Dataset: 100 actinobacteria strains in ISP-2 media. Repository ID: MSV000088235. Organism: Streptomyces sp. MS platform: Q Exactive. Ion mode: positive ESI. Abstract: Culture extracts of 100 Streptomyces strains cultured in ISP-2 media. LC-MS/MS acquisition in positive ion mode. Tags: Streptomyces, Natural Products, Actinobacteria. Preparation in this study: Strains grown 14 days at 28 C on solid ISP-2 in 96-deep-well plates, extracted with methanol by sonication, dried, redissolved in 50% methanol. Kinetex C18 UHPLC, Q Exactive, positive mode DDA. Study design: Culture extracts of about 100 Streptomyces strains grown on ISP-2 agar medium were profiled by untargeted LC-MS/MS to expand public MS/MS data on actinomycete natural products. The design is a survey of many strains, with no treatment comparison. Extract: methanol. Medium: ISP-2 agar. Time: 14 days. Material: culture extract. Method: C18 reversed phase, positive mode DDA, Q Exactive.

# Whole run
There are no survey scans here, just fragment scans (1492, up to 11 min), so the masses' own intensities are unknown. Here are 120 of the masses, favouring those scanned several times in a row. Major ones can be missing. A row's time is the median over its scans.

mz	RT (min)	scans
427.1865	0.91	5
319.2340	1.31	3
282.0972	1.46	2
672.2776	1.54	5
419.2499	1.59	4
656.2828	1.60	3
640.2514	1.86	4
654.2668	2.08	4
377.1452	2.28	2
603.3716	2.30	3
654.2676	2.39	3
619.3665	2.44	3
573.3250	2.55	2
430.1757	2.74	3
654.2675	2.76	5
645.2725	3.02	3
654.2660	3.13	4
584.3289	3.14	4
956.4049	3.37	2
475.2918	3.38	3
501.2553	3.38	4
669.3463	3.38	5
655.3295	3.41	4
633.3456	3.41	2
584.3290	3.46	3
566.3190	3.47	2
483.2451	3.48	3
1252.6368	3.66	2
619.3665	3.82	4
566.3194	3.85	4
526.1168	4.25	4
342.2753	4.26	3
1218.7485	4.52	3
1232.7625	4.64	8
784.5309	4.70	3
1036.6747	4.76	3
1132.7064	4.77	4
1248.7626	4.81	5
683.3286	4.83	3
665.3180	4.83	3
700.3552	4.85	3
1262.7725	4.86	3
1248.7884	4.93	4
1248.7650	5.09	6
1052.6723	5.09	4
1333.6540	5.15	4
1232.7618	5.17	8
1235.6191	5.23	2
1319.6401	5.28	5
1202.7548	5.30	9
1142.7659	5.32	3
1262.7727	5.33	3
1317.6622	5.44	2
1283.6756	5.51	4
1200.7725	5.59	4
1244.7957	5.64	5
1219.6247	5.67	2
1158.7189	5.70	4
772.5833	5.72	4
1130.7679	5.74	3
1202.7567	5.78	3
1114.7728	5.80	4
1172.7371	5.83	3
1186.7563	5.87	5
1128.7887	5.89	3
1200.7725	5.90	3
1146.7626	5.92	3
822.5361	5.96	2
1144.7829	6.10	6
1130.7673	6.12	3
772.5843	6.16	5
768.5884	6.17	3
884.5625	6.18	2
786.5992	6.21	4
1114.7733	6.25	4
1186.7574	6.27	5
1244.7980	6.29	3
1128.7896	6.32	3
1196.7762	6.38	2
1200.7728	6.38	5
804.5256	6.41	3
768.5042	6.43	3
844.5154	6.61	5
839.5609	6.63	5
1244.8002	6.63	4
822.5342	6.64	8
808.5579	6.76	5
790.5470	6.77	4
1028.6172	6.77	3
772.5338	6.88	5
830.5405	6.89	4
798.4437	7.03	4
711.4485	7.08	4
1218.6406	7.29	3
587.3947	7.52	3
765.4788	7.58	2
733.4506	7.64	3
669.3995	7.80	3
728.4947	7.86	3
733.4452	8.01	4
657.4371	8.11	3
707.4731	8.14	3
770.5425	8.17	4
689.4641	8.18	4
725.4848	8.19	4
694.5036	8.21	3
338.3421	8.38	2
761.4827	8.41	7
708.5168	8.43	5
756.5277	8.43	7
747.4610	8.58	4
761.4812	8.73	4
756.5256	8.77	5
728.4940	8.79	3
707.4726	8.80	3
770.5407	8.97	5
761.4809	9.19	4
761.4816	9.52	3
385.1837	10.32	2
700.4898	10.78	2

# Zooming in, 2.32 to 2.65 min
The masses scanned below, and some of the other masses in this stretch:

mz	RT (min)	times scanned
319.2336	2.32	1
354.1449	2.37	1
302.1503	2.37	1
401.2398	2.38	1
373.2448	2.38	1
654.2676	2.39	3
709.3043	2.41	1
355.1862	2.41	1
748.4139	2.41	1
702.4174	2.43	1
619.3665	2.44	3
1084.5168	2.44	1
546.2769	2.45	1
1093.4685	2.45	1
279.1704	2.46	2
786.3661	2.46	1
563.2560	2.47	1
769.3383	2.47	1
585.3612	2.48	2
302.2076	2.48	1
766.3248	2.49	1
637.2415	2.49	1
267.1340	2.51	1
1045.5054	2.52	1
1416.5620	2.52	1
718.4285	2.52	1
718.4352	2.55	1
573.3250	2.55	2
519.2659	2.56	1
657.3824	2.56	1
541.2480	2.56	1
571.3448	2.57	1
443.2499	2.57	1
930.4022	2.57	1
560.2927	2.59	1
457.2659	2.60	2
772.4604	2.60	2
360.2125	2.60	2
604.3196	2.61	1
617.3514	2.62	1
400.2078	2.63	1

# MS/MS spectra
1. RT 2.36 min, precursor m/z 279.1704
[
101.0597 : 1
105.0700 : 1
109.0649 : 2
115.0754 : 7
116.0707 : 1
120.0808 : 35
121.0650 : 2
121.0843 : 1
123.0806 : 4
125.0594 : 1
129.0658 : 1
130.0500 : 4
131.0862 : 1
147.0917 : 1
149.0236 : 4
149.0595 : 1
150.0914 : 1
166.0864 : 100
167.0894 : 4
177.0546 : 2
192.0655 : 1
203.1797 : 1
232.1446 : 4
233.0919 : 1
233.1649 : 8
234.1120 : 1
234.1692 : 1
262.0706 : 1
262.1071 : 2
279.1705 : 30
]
[M+H]+ of C15H22N2O3; a weak lead is H-Leu-Phe-OH, CC(C)CC(N)C(=O)NC(Cc1ccccc1)C(=O)O or something close to it.
Fragment ions:
m/z 279.1705 precursor
m/z 233.1649 C14H21N2O+
m/z 166.0864 C9H12NO2+
m/z 120.0808 C8H10N+
m/z 115.0754 C6H11O2+

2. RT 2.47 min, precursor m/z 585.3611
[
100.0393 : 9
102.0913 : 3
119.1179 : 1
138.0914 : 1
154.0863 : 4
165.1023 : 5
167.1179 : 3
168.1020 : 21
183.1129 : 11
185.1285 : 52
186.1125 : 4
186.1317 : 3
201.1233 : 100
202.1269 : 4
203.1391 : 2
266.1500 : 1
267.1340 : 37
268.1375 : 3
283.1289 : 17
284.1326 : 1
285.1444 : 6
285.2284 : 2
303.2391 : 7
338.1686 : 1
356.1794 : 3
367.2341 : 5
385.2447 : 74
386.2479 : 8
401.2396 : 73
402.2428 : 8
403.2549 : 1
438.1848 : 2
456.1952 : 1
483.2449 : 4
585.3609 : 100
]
[M+H]+ of C27H48N6O8. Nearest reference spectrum dehydroxynocardamine, O=C1CCC(=O)NCCCCCN(O)C(=O)CCC(=O)NCCCCCN(O)C(=O)CCC(=O)NCCCCCN1; the fit is partial, so an isomer is as likely.
Fragment ions:
m/z 585.3609 precursor
m/z 403.2549 C18H35N4O6+
m/z 401.2396 C18H33N4O6+
m/z 385.2447 C18H33N4O5+
m/z 367.2341 C18H31N4O4+
m/z 303.2391 C14H31N4O3+
m/z 285.2284 C14H29N4O2+
m/z 285.1444 C13H21N2O5+
m/z 283.1289 C13H19N2O5+
m/z 267.1340 C13H19N2O4+
m/z 266.1500 C13H20N3O3+
m/z 203.1391 C9H19N2O3+
m/z 201.1233 C9H17N2O3+
m/z 186.1125 C9H16NO3+
m/z 185.1285 C9H17N2O2+
m/z 183.1129 C9H15N2O2+
m/z 168.1020 C9H14NO2+
m/z 167.1179 C9H15N2O+
m/z 165.1023 C9H13N2O+
m/z 154.0863 C8H12NO2+
m/z 138.0914 C8H12NO+
m/z 119.1179 C5H15N2O+
m/z 102.0913 C5H12NO+
m/z 100.0393 C4H6NO2+

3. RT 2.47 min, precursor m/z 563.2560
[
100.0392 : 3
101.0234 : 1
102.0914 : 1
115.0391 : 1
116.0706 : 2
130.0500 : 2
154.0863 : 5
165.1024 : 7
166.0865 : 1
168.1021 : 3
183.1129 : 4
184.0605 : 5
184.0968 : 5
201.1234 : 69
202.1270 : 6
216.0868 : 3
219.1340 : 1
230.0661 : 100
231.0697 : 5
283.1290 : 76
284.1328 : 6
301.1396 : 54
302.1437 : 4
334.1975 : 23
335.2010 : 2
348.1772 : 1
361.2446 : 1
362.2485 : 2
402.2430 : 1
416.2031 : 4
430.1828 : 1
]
Fragments with one fitting formula: 165.1024 C9H13N2O+. Candidate ion formulas, none certain: C23H39N4O12+, score 0.21. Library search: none.

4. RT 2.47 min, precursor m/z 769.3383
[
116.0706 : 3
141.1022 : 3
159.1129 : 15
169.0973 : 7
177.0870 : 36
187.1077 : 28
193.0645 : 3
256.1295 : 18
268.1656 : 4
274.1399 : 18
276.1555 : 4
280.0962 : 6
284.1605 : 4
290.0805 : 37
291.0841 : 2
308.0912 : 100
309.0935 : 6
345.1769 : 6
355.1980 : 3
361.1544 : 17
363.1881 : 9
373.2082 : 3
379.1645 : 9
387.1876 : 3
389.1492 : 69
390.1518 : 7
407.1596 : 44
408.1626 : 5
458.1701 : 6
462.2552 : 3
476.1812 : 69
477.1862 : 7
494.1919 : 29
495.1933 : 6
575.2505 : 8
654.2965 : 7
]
Fragments with one fitting formula: 169.0973 C8H13N2O2+, 159.1129 C7H15N2O2+. No formula scored well. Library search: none.

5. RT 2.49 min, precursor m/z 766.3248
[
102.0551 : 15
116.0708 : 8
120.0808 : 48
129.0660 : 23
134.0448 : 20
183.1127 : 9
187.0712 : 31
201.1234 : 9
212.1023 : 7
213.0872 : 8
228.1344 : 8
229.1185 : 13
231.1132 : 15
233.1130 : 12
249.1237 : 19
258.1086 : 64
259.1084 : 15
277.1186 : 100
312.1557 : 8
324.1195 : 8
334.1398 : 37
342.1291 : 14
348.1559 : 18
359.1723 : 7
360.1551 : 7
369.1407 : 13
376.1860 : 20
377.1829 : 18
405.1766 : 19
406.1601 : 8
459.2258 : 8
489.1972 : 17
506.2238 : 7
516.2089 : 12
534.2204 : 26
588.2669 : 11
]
Best ion formula, uncertain: C33H48N7O14+.
Fragment ions:
m/z 534.2204 C24H32N5O9+
m/z 377.1829 C18H25N4O5+
m/z 376.1860 C19H26N3O5+
m/z 369.1407 C15H21N4O7+
m/z 360.1551 C18H22N3O5+
m/z 359.1723 C18H23N4O4+
m/z 342.1291 C14H20N3O7+
m/z 334.1398 C16H20N3O5+
m/z 324.1195 C14H18N3O6+
m/z 312.1557 C14H22N3O5+
m/z 277.1186 C14H17N2O4+
m/z 259.1084 C14H15N2O3+
m/z 258.1086 C10H16N3O5+
m/z 249.1237 C13H17N2O3+
m/z 233.1130 C9H17N2O5+
m/z 231.1132 C13H15N2O2+
m/z 229.1185 C10H17N2O4+
m/z 228.1344 C10H18N3O3+
m/z 213.0872 C9H13N2O4+
m/z 212.1023 C9H14N3O3+
m/z 201.1234 C9H17N2O3+
m/z 187.0712 C7H11N2O4+
m/z 183.1127 C9H15N2O2+
m/z 134.0448 C4H8NO4+
m/z 129.0660 C5H9N2O2+
m/z 120.0808 C8H10N+
m/z 116.0708 C5H10NO2+
m/z 102.0551 C4H8NO2+

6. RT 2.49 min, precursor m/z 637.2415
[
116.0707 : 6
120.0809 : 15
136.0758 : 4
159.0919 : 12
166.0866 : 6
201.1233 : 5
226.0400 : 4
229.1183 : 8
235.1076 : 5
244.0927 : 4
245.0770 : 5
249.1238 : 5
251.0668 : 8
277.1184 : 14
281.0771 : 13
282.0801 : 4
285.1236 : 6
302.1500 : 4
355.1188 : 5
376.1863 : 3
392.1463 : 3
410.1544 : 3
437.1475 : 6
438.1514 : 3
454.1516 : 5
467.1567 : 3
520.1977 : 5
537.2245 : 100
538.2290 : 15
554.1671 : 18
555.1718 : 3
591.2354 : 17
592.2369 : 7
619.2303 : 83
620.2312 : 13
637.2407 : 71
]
Level 4: C30H37F3N4O6P+.
Fragment ions:
m/z 637.2407 precursor
m/z 619.2303 C30H35F3N4O5P+
m/z 591.2354 C29H35F3N4O4P+
m/z 554.1671 C25H28F3N3O6P+
m/z 201.1233 C9H17N2O3+
m/z 120.0809 C8H10N+
m/z 116.0707 C5H10NO2+

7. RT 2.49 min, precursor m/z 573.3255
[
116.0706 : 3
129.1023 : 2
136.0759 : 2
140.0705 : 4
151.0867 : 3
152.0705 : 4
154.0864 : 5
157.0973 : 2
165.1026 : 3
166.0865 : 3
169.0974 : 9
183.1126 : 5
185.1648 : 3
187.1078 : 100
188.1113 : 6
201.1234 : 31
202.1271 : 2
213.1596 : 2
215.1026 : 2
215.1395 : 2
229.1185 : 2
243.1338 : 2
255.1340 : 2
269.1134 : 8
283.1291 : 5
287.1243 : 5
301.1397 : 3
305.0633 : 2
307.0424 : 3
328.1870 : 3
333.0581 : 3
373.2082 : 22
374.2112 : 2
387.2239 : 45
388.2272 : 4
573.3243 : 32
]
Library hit: 1,11,21-trihydroxy-1,6,11,16,21,26-hexazacyclohentriacontane-2,5,12,15,22,25-hexone; C25H44N6O9; [M+H]+; O=C1CCC(=O)N(O)CCCCCNC(=O)CCC(=O)N(O)CCCCNC(=O)CCC(=O)N(O)CCCCN1.
Fragment ions:
m/z 573.3243 precursor
m/z 387.2239 C17H31N4O6+
m/z 373.2082 C16H29N4O6+
m/z 301.1397 C13H21N2O6+
m/z 287.1243 C12H19N2O6+
m/z 283.1291 C13H19N2O5+
m/z 269.1134 C12H17N2O5+
m/z 201.1234 C9H17N2O3+
m/z 187.1078 C8H15N2O3+
m/z 183.1126 C9H15N2O2+
m/z 169.0974 C8H13N2O2+
m/z 166.0865 C9H12NO2+
m/z 165.1026 C9H13N2O+
m/z 154.0864 C8H12NO2+
m/z 152.0705 C8H10NO2+
m/z 151.0867 C8H11N2O+
m/z 140.0705 C7H10NO2+

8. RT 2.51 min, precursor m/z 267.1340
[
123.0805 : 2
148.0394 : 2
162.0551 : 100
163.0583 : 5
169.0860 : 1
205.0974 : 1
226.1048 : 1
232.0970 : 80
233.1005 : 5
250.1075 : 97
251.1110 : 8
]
Ion formula C13H19N2O4+; adduct and structure open. Possibly formed in the source.
Fragment ions:
m/z 250.1075 C13H16NO4+
m/z 232.0970 C13H14NO3+
m/z 162.0551 C9H8NO2+

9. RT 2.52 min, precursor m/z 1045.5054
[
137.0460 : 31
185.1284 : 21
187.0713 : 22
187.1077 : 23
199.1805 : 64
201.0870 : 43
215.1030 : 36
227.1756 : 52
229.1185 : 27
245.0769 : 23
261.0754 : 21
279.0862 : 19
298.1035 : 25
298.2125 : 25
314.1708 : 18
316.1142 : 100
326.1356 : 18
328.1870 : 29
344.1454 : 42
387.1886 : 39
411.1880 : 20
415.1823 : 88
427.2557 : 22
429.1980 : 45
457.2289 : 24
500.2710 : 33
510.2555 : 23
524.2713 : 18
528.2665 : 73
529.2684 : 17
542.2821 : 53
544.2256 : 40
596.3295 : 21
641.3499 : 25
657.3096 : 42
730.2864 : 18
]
Fragments with one fitting formula: 137.0460 C5H5N4O+. No formula scored well. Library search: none.

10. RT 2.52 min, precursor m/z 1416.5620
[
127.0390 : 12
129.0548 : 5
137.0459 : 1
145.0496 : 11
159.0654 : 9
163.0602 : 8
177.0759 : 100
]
Fragments with one fitting formula: 163.0602 C6H11O5+, 159.0654 C7H11O4+, 145.0496 C6H9O4+, 127.0390 C6H7O3+. No formula scored well. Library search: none.

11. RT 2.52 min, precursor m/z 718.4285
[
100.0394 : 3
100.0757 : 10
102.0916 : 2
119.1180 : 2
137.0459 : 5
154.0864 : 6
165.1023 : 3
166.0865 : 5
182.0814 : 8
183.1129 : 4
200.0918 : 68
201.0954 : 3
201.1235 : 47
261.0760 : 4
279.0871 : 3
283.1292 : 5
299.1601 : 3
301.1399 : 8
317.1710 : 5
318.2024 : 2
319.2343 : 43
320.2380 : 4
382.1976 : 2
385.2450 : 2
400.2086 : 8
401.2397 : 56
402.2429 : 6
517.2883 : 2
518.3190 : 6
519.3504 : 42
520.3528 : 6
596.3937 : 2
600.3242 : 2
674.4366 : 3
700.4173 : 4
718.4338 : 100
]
Fragments with one fitting formula: 166.0865 C9H12NO2+, 154.0864 C8H12NO2+, 137.0459 C5H5N4O+, 100.0757 C5H10NO+. No formula scored well. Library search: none.

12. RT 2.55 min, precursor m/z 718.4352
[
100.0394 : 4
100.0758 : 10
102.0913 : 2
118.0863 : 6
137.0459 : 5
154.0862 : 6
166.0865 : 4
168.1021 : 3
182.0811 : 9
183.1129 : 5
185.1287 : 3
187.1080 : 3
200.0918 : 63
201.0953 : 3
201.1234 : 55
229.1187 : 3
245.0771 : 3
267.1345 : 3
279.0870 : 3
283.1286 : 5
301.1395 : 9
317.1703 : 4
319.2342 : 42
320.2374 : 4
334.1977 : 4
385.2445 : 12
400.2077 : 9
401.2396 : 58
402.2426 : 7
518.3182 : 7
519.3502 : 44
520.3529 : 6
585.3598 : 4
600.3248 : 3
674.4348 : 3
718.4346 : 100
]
Ion C32H60N7O11+, likely [M+H]+ of C32H59N7O11; structure open.
Fragment ions:
m/z 718.4346 precursor
m/z 600.3248 C27H46N5O10+
m/z 585.3598 C27H49N6O8+
m/z 519.3502 C23H47N6O7+
m/z 518.3182 C23H44N5O8+
m/z 400.2077 C18H30N3O7+
m/z 334.1977 C14H28N3O6+
m/z 319.2342 C14H31N4O4+
m/z 317.1703 C14H25N2O6+
m/z 301.1395 C13H21N2O6+
m/z 283.1286 C13H19N2O5+
m/z 245.0771 C9H13N2O6+
m/z 229.1187 C10H17N2O4+
m/z 201.1234 C9H17N2O3+
m/z 200.0918 C9H14NO4+
m/z 187.1080 C8H15N2O3+
m/z 185.1287 C9H17N2O2+
m/z 183.1129 C9H15N2O2+
m/z 182.0811 C9H12NO3+
m/z 168.1021 C9H14NO2+
m/z 166.0865 C9H12NO2+
m/z 154.0862 C8H12NO2+
m/z 137.0459 C5H5N4O+
m/z 118.0863 C5H12NO2+
m/z 100.0758 C5H10NO+
m/z 100.0394 C4H6NO2+

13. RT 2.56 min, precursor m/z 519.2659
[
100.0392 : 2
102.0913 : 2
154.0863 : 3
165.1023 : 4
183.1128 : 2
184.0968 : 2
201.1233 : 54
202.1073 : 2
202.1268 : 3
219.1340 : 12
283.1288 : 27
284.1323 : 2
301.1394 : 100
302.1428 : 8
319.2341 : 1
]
Ion C22H39N4O10+, likely [M+H]+ of C22H38N4O10; structure open. Likely class: Fatty Acyls.
Chance of each structure for C22H38N4O10 [M+H]+:
O=C(O)CCC(=O)NCCCCCN(O)C(=O)CCC(=O)NCCCCCN(O)C(=O)CCC(=O)O (in silico) 22%
not listed 78%
Fragment ions:
m/z 301.1394 C13H21N2O6+
m/z 283.1288 C13H19N2O5+
m/z 219.1340 C9H19N2O4+
m/z 201.1233 C9H17N2O3+
m/z 165.1023 C9H13N2O+

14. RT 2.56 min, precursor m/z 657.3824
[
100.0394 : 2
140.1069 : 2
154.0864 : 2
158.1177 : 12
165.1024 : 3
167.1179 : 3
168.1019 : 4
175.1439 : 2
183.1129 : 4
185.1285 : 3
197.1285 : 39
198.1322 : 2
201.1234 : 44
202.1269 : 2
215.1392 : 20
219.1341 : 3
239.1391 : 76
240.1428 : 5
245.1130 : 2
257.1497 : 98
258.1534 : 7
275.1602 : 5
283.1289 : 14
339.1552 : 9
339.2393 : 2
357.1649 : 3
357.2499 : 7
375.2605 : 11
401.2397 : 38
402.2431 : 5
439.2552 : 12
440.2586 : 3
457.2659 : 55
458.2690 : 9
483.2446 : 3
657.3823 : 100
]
Ion C30H53N6O10+, likely [M+H]+ of C30H52N6O10; structure open.
Fragment ions:
m/z 657.3823 precursor
m/z 457.2659 C21H37N4O7+
m/z 401.2397 C18H33N4O6+
m/z 375.2605 C17H35N4O5+
m/z 357.2499 C17H33N4O4+
m/z 339.1552 C16H23N2O6+
m/z 283.1289 C13H19N2O5+
m/z 275.1602 C12H23N2O5+
m/z 257.1497 C12H21N2O4+
m/z 239.1391 C12H19N2O3+
m/z 215.1392 C10H19N2O3+
m/z 201.1234 C9H17N2O3+
m/z 197.1285 C10H17N2O2+
m/z 158.1177 C8H16NO2+

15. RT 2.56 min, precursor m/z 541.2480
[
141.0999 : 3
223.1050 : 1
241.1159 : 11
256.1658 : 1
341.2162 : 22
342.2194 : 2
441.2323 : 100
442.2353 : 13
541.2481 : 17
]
Appears at about the same time as scan 13, and together they fit one molecule, C22H38N4O10, as [M+H]+ there and [M+Na]+ here. So this ion is probably C22H38N4NaO10+.
Fragment ions:
m/z 541.2481 precursor
m/z 441.2323 C18H34N4NaO7+
m/z 241.1159 C9H18N2NaO4+

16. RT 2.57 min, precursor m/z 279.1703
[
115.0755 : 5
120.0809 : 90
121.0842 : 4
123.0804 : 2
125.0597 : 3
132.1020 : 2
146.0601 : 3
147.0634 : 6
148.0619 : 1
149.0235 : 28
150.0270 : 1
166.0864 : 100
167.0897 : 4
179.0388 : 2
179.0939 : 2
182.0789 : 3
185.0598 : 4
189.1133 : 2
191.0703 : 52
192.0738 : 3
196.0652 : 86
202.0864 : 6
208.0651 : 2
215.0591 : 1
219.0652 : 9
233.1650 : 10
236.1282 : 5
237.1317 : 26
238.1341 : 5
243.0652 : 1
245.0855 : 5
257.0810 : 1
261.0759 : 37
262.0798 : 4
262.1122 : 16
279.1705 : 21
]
Ion C15H23N2O3+, likely [M+H]+ of C15H22N2O3; structure open. Likely class: Carboxylic acids and derivatives.
Fragment ions:
m/z 279.1705 precursor
m/z 236.1282 C13H18NO3+
m/z 233.1650 C14H21N2O+
m/z 202.0864 C12H12NO2+
m/z 191.0703 C11H11O3+
m/z 166.0864 C9H12NO2+
m/z 149.0235 C8H5O3+
m/z 120.0809 C8H10N+
m/z 115.0755 C6H11O2+

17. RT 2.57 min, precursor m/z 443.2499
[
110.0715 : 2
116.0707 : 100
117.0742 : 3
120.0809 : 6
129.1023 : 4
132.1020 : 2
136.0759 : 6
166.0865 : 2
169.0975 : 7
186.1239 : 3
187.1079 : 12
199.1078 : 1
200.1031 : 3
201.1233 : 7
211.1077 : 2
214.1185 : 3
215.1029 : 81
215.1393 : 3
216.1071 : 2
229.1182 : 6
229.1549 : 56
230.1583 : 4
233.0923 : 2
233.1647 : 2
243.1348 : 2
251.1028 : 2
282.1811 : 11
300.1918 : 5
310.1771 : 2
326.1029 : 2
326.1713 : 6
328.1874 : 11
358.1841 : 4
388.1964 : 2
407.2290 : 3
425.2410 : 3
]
Ion C20H35N4O7+, likely [M+H]+ of C20H34N4O7; structure open.
Chance of each structure for C20H34N4O7 [M+H]+:
CCC(C)C(NC(=O)C(CC(=O)O)NC(=O)C(N)C(C)C)C(=O)N1CCCC1C(=O)O (in silico) 7%
CC(C)CC(NC(=O)C(CC(=O)O)NC(=O)C(N)C(C)C)C(=O)N1CCCC1C(=O)O (in silico) 6%
not listed 87%
Fragment ions:
m/z 328.1874 C15H26N3O5+
m/z 326.1713 C15H24N3O5+
m/z 300.1918 C14H26N3O4+
m/z 282.1811 C14H24N3O3+
m/z 229.1549 C11H21N2O3+
m/z 229.1182 C10H17N2O4+
m/z 215.1029 C9H15N2O4+
m/z 201.1233 C9H17N2O3+
m/z 187.1079 C8H15N2O3+
m/z 169.0975 C8H13N2O2+
m/z 136.0759 C8H10NO+
m/z 129.1023 C6H13N2O+
m/z 120.0809 C8H10N+
m/z 116.0707 C5H10NO2+

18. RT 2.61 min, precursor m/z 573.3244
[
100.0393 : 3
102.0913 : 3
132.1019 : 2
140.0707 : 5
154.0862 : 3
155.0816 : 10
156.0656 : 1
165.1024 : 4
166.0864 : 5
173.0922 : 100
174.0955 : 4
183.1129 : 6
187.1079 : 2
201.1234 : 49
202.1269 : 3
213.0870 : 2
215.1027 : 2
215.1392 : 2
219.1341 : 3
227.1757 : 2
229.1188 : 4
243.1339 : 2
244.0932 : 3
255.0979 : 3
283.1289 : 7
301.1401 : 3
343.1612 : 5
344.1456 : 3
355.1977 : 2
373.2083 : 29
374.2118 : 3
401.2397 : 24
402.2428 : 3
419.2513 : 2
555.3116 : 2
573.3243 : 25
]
Ion C25H45N6O9+, likely [M+H]+ of C25H44N6O9; structure open.
Chance of each structure for C25H44N6O9 [M+H]+:
O=C1CCC(=O)N(O)CCCCCNC(=O)CCC(=O)N(O)CCCCNC(=O)CCC(=O)N(O)CCCCN1 18%
O=C1CCC(=O)N(O)CCCCCNC(=O)CCC(=O)N(O)CCCNC(=O)CCC(=O)N(O)CCCCCN1 (in silico) 7%
not listed 75%
Fragment ions:
m/z 573.3243 precursor
m/z 401.2397 C18H33N4O6+
m/z 373.2083 C16H29N4O6+
m/z 343.1612 C14H23N4O6+
m/z 283.1289 C13H19N2O5+
m/z 201.1234 C9H17N2O3+
m/z 183.1129 C9H15N2O2+
m/z 173.0922 C7H13N2O3+
m/z 166.0864 C9H12NO2+
m/z 155.0816 C7H11N2O2+
m/z 140.0707 C7H10NO2+

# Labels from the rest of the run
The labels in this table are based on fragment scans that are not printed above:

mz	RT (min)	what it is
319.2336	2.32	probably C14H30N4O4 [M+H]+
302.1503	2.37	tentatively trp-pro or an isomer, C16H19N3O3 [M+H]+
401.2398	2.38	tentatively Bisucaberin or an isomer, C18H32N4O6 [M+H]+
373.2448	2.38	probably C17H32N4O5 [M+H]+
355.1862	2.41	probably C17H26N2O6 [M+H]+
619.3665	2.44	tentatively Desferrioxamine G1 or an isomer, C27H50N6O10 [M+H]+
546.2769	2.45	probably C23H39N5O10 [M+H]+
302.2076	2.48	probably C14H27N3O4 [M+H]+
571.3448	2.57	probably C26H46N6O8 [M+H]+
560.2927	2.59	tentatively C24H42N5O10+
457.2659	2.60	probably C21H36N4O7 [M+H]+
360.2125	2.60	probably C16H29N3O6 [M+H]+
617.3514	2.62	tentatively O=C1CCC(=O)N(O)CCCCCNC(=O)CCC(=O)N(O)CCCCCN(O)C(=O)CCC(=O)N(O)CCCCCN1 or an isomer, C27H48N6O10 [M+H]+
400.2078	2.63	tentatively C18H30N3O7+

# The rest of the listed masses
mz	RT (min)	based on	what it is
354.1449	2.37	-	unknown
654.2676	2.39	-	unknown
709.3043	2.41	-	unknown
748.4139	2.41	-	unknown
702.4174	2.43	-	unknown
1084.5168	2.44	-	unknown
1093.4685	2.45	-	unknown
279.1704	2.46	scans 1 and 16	tentatively H-Leu-Phe-OH or an isomer, C15H22N2O3 [M+H]+
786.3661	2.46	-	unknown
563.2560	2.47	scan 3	unknown
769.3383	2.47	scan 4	unknown
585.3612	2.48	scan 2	tentatively dehydroxynocardamine or an isomer, C27H48N6O8 [M+H]+
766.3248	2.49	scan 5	tentatively C33H48N7O14+
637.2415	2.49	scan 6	C30H37F3N4O6P+
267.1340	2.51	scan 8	C13H19N2O4+
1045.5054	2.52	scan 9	unknown
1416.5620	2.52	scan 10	unknown
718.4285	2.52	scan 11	unknown
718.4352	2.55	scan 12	probably C32H59N7O11 [M+H]+
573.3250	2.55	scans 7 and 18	putatively 1,11,21-trihydroxy-1,6,11,16,21,26-hexazacyclohentriacontane-2,5,12,15,22,25-hexone, C25H44N6O9 [M+H]+
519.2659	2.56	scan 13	probably C22H38N4O10 [M+H]+
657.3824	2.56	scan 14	probably C30H52N6O10 [M+H]+
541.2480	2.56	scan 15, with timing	probably [M+Na]+ of the molecule that gives 519.2659 (C22H38N4O10)
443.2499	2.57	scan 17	probably C20H34N4O7 [M+H]+
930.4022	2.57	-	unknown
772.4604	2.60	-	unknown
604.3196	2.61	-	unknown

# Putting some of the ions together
- At 2.56 min, 2 masses probably come from one molecule, C22H38N4O10: 519.2659 [M+H]+ and 541.2480 [M+Na]+.